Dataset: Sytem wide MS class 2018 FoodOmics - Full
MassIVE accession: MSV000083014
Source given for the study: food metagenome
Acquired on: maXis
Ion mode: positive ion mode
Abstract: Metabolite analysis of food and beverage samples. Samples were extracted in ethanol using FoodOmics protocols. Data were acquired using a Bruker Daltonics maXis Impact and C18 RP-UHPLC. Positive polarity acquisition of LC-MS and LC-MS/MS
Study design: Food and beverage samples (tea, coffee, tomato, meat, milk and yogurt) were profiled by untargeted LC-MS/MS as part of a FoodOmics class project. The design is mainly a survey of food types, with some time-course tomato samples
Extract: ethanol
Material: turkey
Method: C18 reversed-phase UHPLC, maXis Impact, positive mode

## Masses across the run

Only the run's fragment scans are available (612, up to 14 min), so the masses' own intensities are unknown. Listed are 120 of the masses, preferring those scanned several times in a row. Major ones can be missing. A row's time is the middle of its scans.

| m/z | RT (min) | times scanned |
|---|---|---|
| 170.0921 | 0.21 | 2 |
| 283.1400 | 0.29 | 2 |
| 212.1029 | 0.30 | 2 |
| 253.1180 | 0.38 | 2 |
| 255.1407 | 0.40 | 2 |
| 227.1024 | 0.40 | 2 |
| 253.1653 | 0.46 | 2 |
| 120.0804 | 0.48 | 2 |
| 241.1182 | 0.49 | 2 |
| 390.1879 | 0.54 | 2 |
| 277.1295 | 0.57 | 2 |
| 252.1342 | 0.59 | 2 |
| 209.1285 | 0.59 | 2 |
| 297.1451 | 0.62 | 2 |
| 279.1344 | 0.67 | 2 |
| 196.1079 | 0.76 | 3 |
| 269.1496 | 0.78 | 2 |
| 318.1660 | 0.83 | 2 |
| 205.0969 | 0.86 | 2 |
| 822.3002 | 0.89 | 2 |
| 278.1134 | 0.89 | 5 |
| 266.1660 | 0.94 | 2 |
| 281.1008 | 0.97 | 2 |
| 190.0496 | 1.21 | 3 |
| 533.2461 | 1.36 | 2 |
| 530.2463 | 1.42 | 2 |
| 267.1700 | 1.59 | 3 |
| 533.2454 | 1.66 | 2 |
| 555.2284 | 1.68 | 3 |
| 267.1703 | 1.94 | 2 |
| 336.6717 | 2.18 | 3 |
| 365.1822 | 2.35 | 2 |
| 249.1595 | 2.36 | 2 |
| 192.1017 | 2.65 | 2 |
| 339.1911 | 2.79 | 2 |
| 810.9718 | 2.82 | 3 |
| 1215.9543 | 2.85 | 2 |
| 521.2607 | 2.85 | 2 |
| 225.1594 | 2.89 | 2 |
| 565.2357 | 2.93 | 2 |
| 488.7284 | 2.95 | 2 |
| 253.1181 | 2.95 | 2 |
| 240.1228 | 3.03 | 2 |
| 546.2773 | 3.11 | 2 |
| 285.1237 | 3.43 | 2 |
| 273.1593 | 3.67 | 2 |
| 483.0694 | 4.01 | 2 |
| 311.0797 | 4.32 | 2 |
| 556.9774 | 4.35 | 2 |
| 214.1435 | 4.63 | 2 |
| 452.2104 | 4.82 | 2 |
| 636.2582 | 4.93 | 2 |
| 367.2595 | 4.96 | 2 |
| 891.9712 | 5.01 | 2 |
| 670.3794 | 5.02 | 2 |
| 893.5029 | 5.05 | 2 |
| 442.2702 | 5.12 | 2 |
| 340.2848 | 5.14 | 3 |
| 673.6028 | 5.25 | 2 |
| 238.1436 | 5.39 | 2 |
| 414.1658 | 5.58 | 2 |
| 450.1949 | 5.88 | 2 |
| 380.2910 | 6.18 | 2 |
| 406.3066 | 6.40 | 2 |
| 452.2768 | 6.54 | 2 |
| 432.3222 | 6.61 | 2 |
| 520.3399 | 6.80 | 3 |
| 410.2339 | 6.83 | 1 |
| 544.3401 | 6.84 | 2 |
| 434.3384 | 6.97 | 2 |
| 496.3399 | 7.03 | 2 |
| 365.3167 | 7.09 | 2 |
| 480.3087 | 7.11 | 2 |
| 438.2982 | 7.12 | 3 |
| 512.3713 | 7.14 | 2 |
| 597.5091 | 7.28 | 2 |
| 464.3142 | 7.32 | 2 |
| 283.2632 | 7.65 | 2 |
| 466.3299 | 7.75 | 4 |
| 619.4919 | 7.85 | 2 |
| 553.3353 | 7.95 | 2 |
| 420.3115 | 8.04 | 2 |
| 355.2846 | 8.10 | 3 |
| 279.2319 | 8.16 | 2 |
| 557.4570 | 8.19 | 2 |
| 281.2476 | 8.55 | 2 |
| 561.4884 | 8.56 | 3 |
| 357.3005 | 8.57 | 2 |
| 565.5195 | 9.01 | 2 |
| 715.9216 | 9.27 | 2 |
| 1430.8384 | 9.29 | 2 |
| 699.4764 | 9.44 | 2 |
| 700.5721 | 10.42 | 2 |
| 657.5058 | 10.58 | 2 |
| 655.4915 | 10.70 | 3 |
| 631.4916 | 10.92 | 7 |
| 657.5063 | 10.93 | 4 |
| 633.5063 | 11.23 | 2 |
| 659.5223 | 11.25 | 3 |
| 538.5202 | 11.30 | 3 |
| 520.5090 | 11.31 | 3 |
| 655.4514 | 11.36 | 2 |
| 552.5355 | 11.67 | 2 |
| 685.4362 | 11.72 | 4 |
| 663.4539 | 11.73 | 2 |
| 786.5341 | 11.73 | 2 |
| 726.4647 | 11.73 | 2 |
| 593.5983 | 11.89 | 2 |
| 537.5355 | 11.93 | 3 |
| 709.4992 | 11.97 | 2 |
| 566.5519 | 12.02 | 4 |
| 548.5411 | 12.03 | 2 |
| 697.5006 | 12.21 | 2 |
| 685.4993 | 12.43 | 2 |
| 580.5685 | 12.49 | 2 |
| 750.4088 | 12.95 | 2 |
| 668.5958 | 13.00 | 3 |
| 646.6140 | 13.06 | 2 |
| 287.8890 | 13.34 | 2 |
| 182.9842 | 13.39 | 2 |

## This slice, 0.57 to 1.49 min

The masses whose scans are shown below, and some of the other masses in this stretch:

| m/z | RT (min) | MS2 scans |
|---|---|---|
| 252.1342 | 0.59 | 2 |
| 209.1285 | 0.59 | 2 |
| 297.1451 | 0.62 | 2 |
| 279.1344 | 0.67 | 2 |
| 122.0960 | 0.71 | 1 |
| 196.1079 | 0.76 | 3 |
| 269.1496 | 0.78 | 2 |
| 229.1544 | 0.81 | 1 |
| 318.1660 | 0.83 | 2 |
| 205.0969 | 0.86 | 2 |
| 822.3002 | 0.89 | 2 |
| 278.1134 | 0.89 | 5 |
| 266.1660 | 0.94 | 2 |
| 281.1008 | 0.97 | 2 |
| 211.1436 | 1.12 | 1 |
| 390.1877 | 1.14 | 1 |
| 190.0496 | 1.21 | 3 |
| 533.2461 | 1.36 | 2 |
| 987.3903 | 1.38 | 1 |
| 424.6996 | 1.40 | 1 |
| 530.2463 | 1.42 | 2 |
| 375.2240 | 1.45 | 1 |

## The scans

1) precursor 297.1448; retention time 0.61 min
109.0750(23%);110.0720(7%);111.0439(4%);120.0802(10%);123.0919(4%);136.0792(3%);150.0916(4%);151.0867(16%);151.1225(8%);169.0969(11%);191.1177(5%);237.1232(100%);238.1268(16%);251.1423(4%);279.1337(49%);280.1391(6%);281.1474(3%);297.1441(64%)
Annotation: C14H21N2O5+; most likely C14H20N2O5 as [M+H]+. No structure assigned.
Annotated peaks: 297.1441 = precursor; 279.1337 = C14H19N2O4+ (loss of H2O); 237.1232 = C12H17N2O3+ (loss of C2H4O2); 191.1177 = C11H15N2O+; 169.0969 = C8H13N2O2+; 151.1225 = C9H15N2+; 151.0867 = C8H11N2O+; 120.0802 = C8H10N+; 109.0750 = C6H9N2+

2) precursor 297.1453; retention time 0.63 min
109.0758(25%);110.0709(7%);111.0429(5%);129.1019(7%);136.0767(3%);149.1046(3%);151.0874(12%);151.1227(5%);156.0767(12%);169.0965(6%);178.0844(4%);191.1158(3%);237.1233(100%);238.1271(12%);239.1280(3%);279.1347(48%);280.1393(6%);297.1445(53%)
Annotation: C14H21N2O5+; most likely C14H20N2O5 as [M+H]+. No structure assigned.
Annotated peaks: 297.1445 = precursor; 237.1233 = C12H17N2O3+ (loss of C2H4O2); 169.0965 = C8H13N2O2+; 151.1227 = C9H15N2+; 129.1019 = C6H13N2O+; 111.0429 = C6H7O2+; 109.0758 = C6H9N2+

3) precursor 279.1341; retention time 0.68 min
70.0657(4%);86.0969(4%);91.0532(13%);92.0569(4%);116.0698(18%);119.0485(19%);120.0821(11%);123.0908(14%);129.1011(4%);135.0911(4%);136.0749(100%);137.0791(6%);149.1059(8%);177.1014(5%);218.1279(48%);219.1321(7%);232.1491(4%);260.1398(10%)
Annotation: [M+H]+ of C14H18N2O4; probably tyrosyl-proline, NC(Cc1ccc(O)cc1)C(=O)N1CCCC1C(=O)O or a near isomer. Class: Carboxylic acids and derivatives. This scan alone may not settle the call.
Annotated peaks: 177.1014 = C10H13N2O+; 136.0749 = C8H10NO+; 129.1011 = C6H13N2O+; 123.0908 = C7H11N2+; 119.0485 = C8H7O+; 116.0698 = C5H10NO2+; 91.0532 = C7H7+; 86.0969 = C5H12N+; 70.0657 = C4H8N+

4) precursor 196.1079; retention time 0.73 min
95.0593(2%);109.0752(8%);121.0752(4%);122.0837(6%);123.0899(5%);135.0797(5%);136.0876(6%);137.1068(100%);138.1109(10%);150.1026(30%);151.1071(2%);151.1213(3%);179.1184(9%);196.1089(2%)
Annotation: Best ion formula, uncertain: C9H14N3O2+.
Annotated peaks: 196.1089 = precursor; 150.1026 = C8H12N3+ (loss of CH2O2); 137.1068 = C8H13N2+ (loss of CHNO2); 109.0752 = C6H9N2+ (loss of C3H5NO2)

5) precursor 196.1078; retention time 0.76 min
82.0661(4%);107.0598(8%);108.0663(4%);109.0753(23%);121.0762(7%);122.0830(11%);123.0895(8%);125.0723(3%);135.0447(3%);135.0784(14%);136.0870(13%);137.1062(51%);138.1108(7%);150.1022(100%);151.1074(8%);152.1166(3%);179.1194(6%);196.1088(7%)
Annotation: C9H14N3O2+; most likely C9H13N3O2 as [M+H]+. No structure assigned. Class: Carboxylic acids and derivatives.
Annotated peaks: 196.1088 = precursor; 150.1022 = C8H12N3+ (loss of CH2O2); 137.1062 = C8H13N2+ (loss of CHNO2); 136.0870 = C7H10N3+ (loss of C2H4O2); 135.0784 = C7H9N3+•; 122.0830 = C7H10N2+•; 121.0762 = C7H9N2+ (loss of C2H5NO2); 109.0753 = C6H9N2+ (loss of C3H5NO2); 107.0598 = C6H7N2+ (loss of C3H7NO2)

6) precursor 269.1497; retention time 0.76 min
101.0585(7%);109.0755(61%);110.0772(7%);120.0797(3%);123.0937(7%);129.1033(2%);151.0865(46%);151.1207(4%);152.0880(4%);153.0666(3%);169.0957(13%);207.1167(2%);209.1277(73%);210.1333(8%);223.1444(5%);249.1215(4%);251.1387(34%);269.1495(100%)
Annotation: C13H21N2O4+; most likely C13H20N2O4 as [M+H]+. No structure assigned.
Annotated peaks: 269.1495 = precursor; 251.1387 = C13H19N2O3+ (loss of H2O); 223.1444 = C12H19N2O2+ (loss of CH2O2); 209.1277 = C11H17N2O2+ (loss of C2H4O2); 151.0865 = C8H11N2O+; 109.0755 = C6H9N2+; 101.0585 = C5H9O2+

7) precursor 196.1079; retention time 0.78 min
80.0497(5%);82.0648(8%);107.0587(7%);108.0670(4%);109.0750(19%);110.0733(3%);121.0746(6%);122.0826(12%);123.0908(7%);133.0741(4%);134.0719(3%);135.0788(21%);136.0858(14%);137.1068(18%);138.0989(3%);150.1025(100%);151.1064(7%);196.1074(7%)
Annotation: C9H14N3O2+; most likely C9H13N3O2 as [M+H]+. No structure assigned. Class: Carboxylic acids and derivatives.
Annotated peaks: 196.1074 = precursor; 150.1025 = C8H12N3+ (loss of CH2O2); 137.1068 = C8H13N2+ (loss of CHNO2); 136.0858 = C7H10N3+ (loss of C2H4O2); 135.0788 = C7H9N3+•; 123.0908 = C7H11N2+ (loss of C2H3NO2); 122.0826 = C7H10N2+•; 109.0750 = C6H9N2+ (loss of C3H5NO2); 82.0648 = C5H8N+; 80.0497 = C5H6N+

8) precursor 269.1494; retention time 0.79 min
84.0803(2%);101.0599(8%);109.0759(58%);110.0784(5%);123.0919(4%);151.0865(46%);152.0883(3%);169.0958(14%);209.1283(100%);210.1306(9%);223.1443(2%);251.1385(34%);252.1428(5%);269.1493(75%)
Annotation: C13H21N2O4+; most likely C13H20N2O4 as [M+H]+. No structure assigned.
Annotated peaks: 269.1493 = precursor; 251.1385 = C13H19N2O3+ (loss of H2O); 209.1283 = C11H17N2O2+ (loss of C2H4O2); 169.0958 = C8H13N2O2+; 151.0865 = C8H11N2O+; 109.0759 = C6H9N2+; 101.0599 = C5H9O2+

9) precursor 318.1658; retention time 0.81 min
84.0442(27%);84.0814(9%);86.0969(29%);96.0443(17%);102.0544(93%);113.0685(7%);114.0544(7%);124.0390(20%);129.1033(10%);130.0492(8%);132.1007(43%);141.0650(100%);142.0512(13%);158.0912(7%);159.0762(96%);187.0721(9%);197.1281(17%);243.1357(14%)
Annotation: C13H24N3O6+; most likely C13H23N3O6 as [M+H]+. No structure assigned. Class: Carboxylic acids and derivatives.
Ranked candidates for C13H23N3O6 [M+H]+: 12% Gly-Glu-Leu, CC(C)CC(NC(=O)C(CCC(=O)O)NC(=O)CN)C(=O)O; 8% Gly-Glu-Ile, CCC(C)C(NC(=O)C(CCC(=O)O)NC(=O)CN)C(=O)O; 80% other
Annotated peaks: 197.1281 = C10H17N2O2+; 159.0762 = C6H11N2O3+; 158.0912 = C6H12N3O2+; 141.0650 = C6H9N2O2+; 132.1007 = C6H14NO2+; 130.0492 = C5H8NO3+; 124.0390 = C6H6NO2+; 114.0544 = C5H8NO2+; 102.0544 = C4H8NO2+; 96.0443 = C5H6NO+; 86.0969 = C5H12N+; 84.0814 = C5H10N+; 84.0442 = C4H6NO+

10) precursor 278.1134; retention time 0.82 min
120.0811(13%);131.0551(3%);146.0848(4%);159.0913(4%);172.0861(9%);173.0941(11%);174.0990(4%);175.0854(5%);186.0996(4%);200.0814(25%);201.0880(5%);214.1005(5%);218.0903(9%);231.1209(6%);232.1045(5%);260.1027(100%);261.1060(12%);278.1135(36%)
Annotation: Losses from the precursor: H2O to 260.1027. Candidate ion formulas, none certain: C13H16N3O4+, score 0.96. If right, neutral C13H15N3O4, [M+H]+. If C13H16N3O4+: assigned product ions: 260.1027 C13H14N3O3+, 200.0814 C11H10N3O+, 175.0854 C10H11N2O+, 172.0861 C10H10N3+, 159.0913 C10H11N2+, 120.0811 C8H10N+.

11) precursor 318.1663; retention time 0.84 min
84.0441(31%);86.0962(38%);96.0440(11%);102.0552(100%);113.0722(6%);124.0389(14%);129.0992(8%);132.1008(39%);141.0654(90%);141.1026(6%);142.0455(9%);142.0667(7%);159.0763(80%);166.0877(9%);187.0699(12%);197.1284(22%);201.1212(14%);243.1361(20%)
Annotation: C13H24N3O6+; most likely C13H23N3O6 as [M+H]+. No structure assigned. Class: Carboxylic acids and derivatives.
Ranked candidates for C13H23N3O6 [M+H]+: 12% Gly-Glu-Leu, CC(C)CC(NC(=O)C(CCC(=O)O)NC(=O)CN)C(=O)O; 8% Gly-Glu-Ile, CCC(C)C(NC(=O)C(CCC(=O)O)NC(=O)CN)C(=O)O; 80% other
Annotated peaks: 197.1284 = C10H17N2O2+; 187.0699 = C7H11N2O4+; 159.0763 = C6H11N2O3+; 141.1026 = C7H13N2O+; 141.0654 = C6H9N2O2+; 132.1008 = C6H14NO2+; 124.0389 = C6H6NO2+; 102.0552 = C4H8NO2+; 96.0440 = C5H6NO+; 86.0962 = C5H12N+; 84.0441 = C4H6NO+

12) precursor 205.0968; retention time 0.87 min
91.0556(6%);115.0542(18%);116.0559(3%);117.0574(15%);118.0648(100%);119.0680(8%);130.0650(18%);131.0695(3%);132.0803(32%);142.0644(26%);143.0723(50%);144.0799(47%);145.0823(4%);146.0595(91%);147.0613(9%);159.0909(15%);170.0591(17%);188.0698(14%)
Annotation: [M+H]+, C11H12N2O2, NC(Cc1c[nH]c2ccccc12)C(=O)O, Tryptophan [level 2]. Class: Indoles and derivatives.
Annotated peaks: 188.0698 = C11H10NO2+ (loss of NH3); 170.0591 = C11H8NO+ (loss of H2O + NH3); 159.0909 = C10H11N2+ tryptophan immonium; 146.0595 = C9H8NO+ (loss of C2H5NO); 144.0799 = C10H10N+ (loss of CH3NO2); 143.0723 = C10H9N+•; 142.0644 = C10H8N+ (loss of CH5NO2); 132.0803 = C9H10N+ (*Cc1c[nH]c2ccccc12); 130.0650 = C9H8N+ indolylmethyl (quinolinium); 118.0648 = C8H8N+ (*c1c[nH]c2ccccc12); 117.0574 = C8H7N+•; 115.0542 = C9H7+ (loss of C2H6N2O2)

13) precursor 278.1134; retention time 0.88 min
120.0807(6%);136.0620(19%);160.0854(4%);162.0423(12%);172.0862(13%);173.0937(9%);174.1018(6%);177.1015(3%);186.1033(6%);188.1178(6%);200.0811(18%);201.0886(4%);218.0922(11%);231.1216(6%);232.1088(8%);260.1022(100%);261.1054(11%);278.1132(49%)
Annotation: C13H16N3O4+; most likely C13H15N3O4 as [M+H]+. No structure assigned. This scan alone may not settle the call.
Annotated peaks: 278.1132 = precursor; 260.1022 = C13H14N3O3+ (loss of H2O); 218.0922 = C11H12N3O2+ (loss of C2H4O2); 200.0811 = C11H10N3O+ (loss of C2H6O3); 188.1178 = C11H14N3+ (loss of C2H2O4); 174.1018 = C10H12N3+; 172.0862 = C10H10N3+; 162.0423 = C8H6N2O2+•; 136.0620 = C7H8N2O+•; 120.0807 = C8H10N+

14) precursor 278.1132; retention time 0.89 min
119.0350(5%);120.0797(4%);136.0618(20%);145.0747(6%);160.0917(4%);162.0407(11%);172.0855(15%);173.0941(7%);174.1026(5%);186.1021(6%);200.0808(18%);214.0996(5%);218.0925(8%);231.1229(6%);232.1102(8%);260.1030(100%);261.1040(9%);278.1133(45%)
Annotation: C13H16N3O4+; most likely C13H15N3O4 as [M+H]+. No structure assigned. This scan alone may not settle the call.
Annotated peaks: 278.1133 = precursor; 260.1030 = C13H14N3O3+ (loss of H2O); 218.0925 = C11H12N3O2+ (loss of C2H4O2); 200.0808 = C11H10N3O+ (loss of C2H6O3); 186.1021 = C11H12N3+ (loss of C2H4O4); 174.1026 = C10H12N3+; 172.0855 = C10H10N3+; 145.0747 = C9H9N2+

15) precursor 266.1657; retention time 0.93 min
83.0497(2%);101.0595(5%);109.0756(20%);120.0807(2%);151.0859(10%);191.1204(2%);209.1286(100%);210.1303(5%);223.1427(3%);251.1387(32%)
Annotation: By mass alone: 109.0756 C6H9N2+.

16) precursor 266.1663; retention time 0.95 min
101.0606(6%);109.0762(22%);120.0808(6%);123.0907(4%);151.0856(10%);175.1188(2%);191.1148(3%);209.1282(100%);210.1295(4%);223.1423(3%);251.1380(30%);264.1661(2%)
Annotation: By mass alone: 120.0808 C8H10N+, 109.0762 C6H9N2+.

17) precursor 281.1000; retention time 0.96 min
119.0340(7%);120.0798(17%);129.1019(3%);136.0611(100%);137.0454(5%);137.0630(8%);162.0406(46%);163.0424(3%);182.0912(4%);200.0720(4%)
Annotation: [M+H]+ of C10H12N6O4; best candidate, uncertain: 3-hydroxy-2-(7H-purin-6-ylcarbamoylamino)butanoic acid, CC(O)C(NC(=O)Nc1ncnc2nc[nH]c12)C(=O)O.
Ranked candidates for C10H12N6O4 [M+H]+: 63% 3-hydroxy-2-(7H-purin-6-ylcarbamoylamino)butanoic acid, CC(O)C(NC(=O)Nc1ncnc2nc[nH]c12)C(=O)O; 37% other
Annotated peaks: 162.0406 = C6H4N5O+; 137.0454 = C5H5N4O+

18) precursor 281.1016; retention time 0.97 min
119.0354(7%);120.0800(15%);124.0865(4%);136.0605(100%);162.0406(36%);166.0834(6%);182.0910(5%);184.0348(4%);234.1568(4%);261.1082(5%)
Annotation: By mass alone: 120.0800 C8H10N+.

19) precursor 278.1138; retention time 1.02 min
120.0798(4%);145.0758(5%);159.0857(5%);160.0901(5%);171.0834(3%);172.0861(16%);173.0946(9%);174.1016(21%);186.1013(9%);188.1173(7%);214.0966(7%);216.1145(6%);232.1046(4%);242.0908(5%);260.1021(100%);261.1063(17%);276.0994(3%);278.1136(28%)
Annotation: C13H16N3O4+; most likely C13H15N3O4 as [M+H]+. No structure assigned.
Annotated peaks: 278.1136 = precursor; 260.1021 = C13H14N3O3+ (loss of H2O); 214.0966 = C12H12N3O+ (loss of CH2O2 + H2O); 188.1173 = C11H14N3+ (loss of C2H2O4); 186.1013 = C11H12N3+ (loss of C2H4O4); 174.1016 = C10H12N3+; 172.0861 = C10H10N3+; 145.0758 = C9H9N2+

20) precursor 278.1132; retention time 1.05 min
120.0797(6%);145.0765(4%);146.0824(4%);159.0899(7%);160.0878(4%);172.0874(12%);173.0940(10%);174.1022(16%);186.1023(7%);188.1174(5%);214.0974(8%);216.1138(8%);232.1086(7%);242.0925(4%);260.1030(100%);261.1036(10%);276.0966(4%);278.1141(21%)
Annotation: C13H16N3O4+; most likely C13H15N3O4 as [M+H]+. No structure assigned.
Annotated peaks: 278.1141 = precursor; 260.1030 = C13H14N3O3+ (loss of H2O); 214.0974 = C12H12N3O+ (loss of CH2O2 + H2O); 188.1174 = C11H14N3+ (loss of C2H2O4); 186.1023 = C11H12N3+ (loss of C2H4O4); 174.1022 = C10H12N3+; 173.0940 = C10H11N3+•; 172.0874 = C10H10N3+; 145.0765 = C9H9N2+; 120.0797 = C8H10N+

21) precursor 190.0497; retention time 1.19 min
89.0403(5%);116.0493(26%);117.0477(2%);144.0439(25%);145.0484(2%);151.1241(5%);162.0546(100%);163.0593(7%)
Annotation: [M+H]+ of C10H7NO3, probably Kynurenic acid, O=C(O)c1cc(=O)c2ccccc2[nH]1. Class: Quinolines and derivatives.
Ranked candidates for C10H7NO3 [M+H]+: 79% Kynurenic acid, O=C(O)c1cc(=O)c2ccccc2[nH]1; 5% 8-hydroxy-2-quinolinecarboxylic acid, O=C(O)c1ccc2cccc(O)c2n1; 16% other
Annotated peaks: 162.0546 = C9H8NO2+ (loss of CO); 144.0439 = C9H6NO+ (loss of CH2O2); 116.0493 = C8H6N+ (loss of C2H2O3)

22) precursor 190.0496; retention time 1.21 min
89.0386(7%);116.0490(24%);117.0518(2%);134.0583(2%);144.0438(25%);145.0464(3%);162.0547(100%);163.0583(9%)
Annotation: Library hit: Kynurenic acid; C10H7NO3; [M+H]+; O=C(O)c1cc(=O)c2ccccc2[nH]1. Belongs to Organoheterocyclic compounds / Quinolines and derivatives.
Annotated peaks: 162.0547 = C9H8NO2+ (loss of CO); 144.0438 = C9H6NO+ (loss of CH2O2); 116.0490 = C8H6N+ (loss of C2H2O3); 89.0386 = C7H5+

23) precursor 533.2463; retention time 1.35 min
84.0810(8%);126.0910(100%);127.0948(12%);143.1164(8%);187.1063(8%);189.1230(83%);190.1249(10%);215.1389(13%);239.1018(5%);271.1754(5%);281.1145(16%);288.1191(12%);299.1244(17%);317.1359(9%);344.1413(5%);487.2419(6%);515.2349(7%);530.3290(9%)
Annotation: C22H37N4O11+; most likely C22H36N4O11 as [M+H]+. No structure assigned. Class: Carboxylic acids and derivatives.
Ranked candidates for C22H36N4O11 [M+H]+: 18% CC(=O)NCCCCC(NC(=O)CC(O)(CC(=O)NC(CCCCNC(C)=O)C(=O)O)C(=O)O)C(=O)O (in silico); 82% other
Annotated peaks: 515.2349 = C22H35N4O10+ (loss of H2O); 288.1191 = C11H18N3O6+; 281.1145 = C16H15N3O2+•; 271.1754 = C12H23N4O3+; 239.1018 = C11H15N2O4+; 215.1389 = C10H19N2O3+; 189.1230 = C8H17N2O3+; 187.1063 = C8H15N2O3+; 126.0910 = C7H12NO+; 84.0810 = C5H10N+

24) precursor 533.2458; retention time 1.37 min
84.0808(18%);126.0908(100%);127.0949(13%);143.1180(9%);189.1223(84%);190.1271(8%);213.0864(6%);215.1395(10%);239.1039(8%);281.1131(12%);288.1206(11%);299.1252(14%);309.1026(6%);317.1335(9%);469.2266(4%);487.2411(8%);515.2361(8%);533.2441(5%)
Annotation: C22H37N4O11+; most likely C22H36N4O11 as [M+H]+. No structure assigned. Class: Carboxylic acids and derivatives.
Ranked candidates for C22H36N4O11 [M+H]+: 18% CC(=O)NCCCCC(NC(=O)CC(O)(CC(=O)NC(CCCCNC(C)=O)C(=O)O)C(=O)O)C(=O)O (in silico); 82% other
Annotated peaks: 533.2441 = precursor; 469.2266 = C21H33N4O8+ (loss of CH2O2 + H2O); 317.1335 = C13H21N2O7+; 309.1026 = C9H17N4O8+; 281.1131 = C13H17N2O5+; 215.1395 = C10H19N2O3+; 213.0864 = C9H13N2O4+; 189.1223 = C8H17N2O3+; 143.1180 = C7H15N2O+; 126.0908 = C7H12NO+; 84.0808 = C5H10N+

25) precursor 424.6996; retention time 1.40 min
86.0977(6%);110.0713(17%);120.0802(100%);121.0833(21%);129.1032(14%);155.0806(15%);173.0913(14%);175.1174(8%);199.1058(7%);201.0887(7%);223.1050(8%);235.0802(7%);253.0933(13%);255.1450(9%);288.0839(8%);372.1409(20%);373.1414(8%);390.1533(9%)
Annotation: By mass alone: 173.0913 C7H13N2O3+, 120.0802 C8H10N+, 110.0713 C5H8N3+.

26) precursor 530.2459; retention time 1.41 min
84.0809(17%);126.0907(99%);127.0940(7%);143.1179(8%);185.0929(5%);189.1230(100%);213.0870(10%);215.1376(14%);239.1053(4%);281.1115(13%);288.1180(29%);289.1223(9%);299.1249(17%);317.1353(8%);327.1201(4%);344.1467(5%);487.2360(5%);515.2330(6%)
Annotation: C22H36N5O10+; most likely C22H35N5O10 as [M+H]+. No structure assigned. Class: Polypeptides. This scan alone may not settle the call.
Ranked candidates for C22H35N5O10 [M+H]+: 8% CCC(C)C(NC(=O)C(N)CCC(=O)O)C(=O)N1CCCC1C(=O)NC(CC(=O)O)C(=O)NCC(=O)O (in silico); 5% CC(C)CC(NC(=O)C(N)CCC(=O)O)C(=O)N1CCCC1C(=O)NC(CC(=O)O)C(=O)NCC(=O)O (in silico); 87% other
Annotated peaks: 288.1180 = C11H18N3O6+; 239.1053 = C16H15O2+; 213.0870 = C9H13N2O4+; 189.1230 = C8H17N2O3+; 143.1179 = C7H15N2O+; 126.0907 = C7H12NO+; 84.0809 = C5H10N+

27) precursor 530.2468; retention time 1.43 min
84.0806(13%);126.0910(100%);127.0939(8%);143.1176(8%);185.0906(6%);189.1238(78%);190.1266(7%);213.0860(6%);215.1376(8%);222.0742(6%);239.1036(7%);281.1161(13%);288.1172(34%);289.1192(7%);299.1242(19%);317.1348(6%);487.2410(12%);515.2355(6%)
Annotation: C22H36N5O10+; most likely C22H35N5O10 as [M+H]+. No structure assigned. This scan alone may not settle the call.
Ranked candidates for C22H35N5O10 [M+H]+: 6% CCC(C)C(NC(=O)C(N)CCC(=O)O)C(=O)N1CCCC1C(=O)NC(CC(=O)O)C(=O)NCC(=O)O (in silico); 4% CC(C)CC(NC(=O)C(N)CCC(=O)O)C(=O)N1CCCC1C(=O)NC(CC(=O)O)C(=O)NCC(=O)O (in silico); 90% other
Annotated peaks: 317.1348 = C13H21N2O7+; 299.1242 = C13H19N2O6+; 288.1172 = C11H18N3O6+; 281.1161 = C18H17O3+; 215.1376 = C10H19N2O3+; 213.0860 = C9H13N2O4+; 189.1238 = C8H17N2O3+; 143.1176 = C7H15N2O+; 126.0910 = C7H12NO+; 84.0806 = C5H10N+

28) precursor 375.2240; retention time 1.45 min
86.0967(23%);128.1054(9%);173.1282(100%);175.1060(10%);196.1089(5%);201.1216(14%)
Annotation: C16H31N4O6+; most likely C16H30N4O6 as [M+H]+. No structure assigned.
Annotated peaks: 173.1282 = C8H17N2O2+; 86.0967 = C5H12N+

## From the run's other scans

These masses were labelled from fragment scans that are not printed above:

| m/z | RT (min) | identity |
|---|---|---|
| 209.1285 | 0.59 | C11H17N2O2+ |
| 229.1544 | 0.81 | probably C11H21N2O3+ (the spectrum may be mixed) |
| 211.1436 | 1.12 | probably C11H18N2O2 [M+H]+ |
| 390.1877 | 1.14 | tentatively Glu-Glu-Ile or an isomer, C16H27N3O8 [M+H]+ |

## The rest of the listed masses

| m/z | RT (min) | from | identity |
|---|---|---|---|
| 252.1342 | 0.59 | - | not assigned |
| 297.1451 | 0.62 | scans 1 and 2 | probably C14H20N2O5 [M+H]+ |
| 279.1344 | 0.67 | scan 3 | likely tyrosyl-proline or an isomer, C14H18N2O4 [M+H]+ |
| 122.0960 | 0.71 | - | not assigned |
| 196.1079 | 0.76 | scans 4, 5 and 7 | probably C9H13N3O2 [M+H]+ |
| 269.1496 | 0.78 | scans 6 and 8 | probably C13H20N2O4 [M+H]+ |
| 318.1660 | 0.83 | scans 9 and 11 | probably C13H23N3O6 [M+H]+ |
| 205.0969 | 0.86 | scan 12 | putatively Tryptophan, C11H12N2O2 [M+H]+ |
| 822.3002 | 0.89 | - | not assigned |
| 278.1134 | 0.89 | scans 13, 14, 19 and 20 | probably C13H15N3O4 [M+H]+ |
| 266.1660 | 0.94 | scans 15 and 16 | not assigned |
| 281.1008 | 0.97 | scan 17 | tentatively 3-hydroxy-2-(7H-purin-6-ylcarbamoylamino)butanoic acid, C10H12N6O4 [M+H]+ |
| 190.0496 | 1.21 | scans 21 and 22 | likely Kynurenic acid, C10H7NO3 [M+H]+ |
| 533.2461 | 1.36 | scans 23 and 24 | probably C22H36N4O11 [M+H]+ |
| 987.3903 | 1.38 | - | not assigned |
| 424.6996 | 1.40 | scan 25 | not assigned |
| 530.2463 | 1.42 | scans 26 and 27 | probably C22H35N5O10 [M+H]+ |
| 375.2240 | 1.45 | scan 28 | probably C16H30N4O6 [M+H]+ |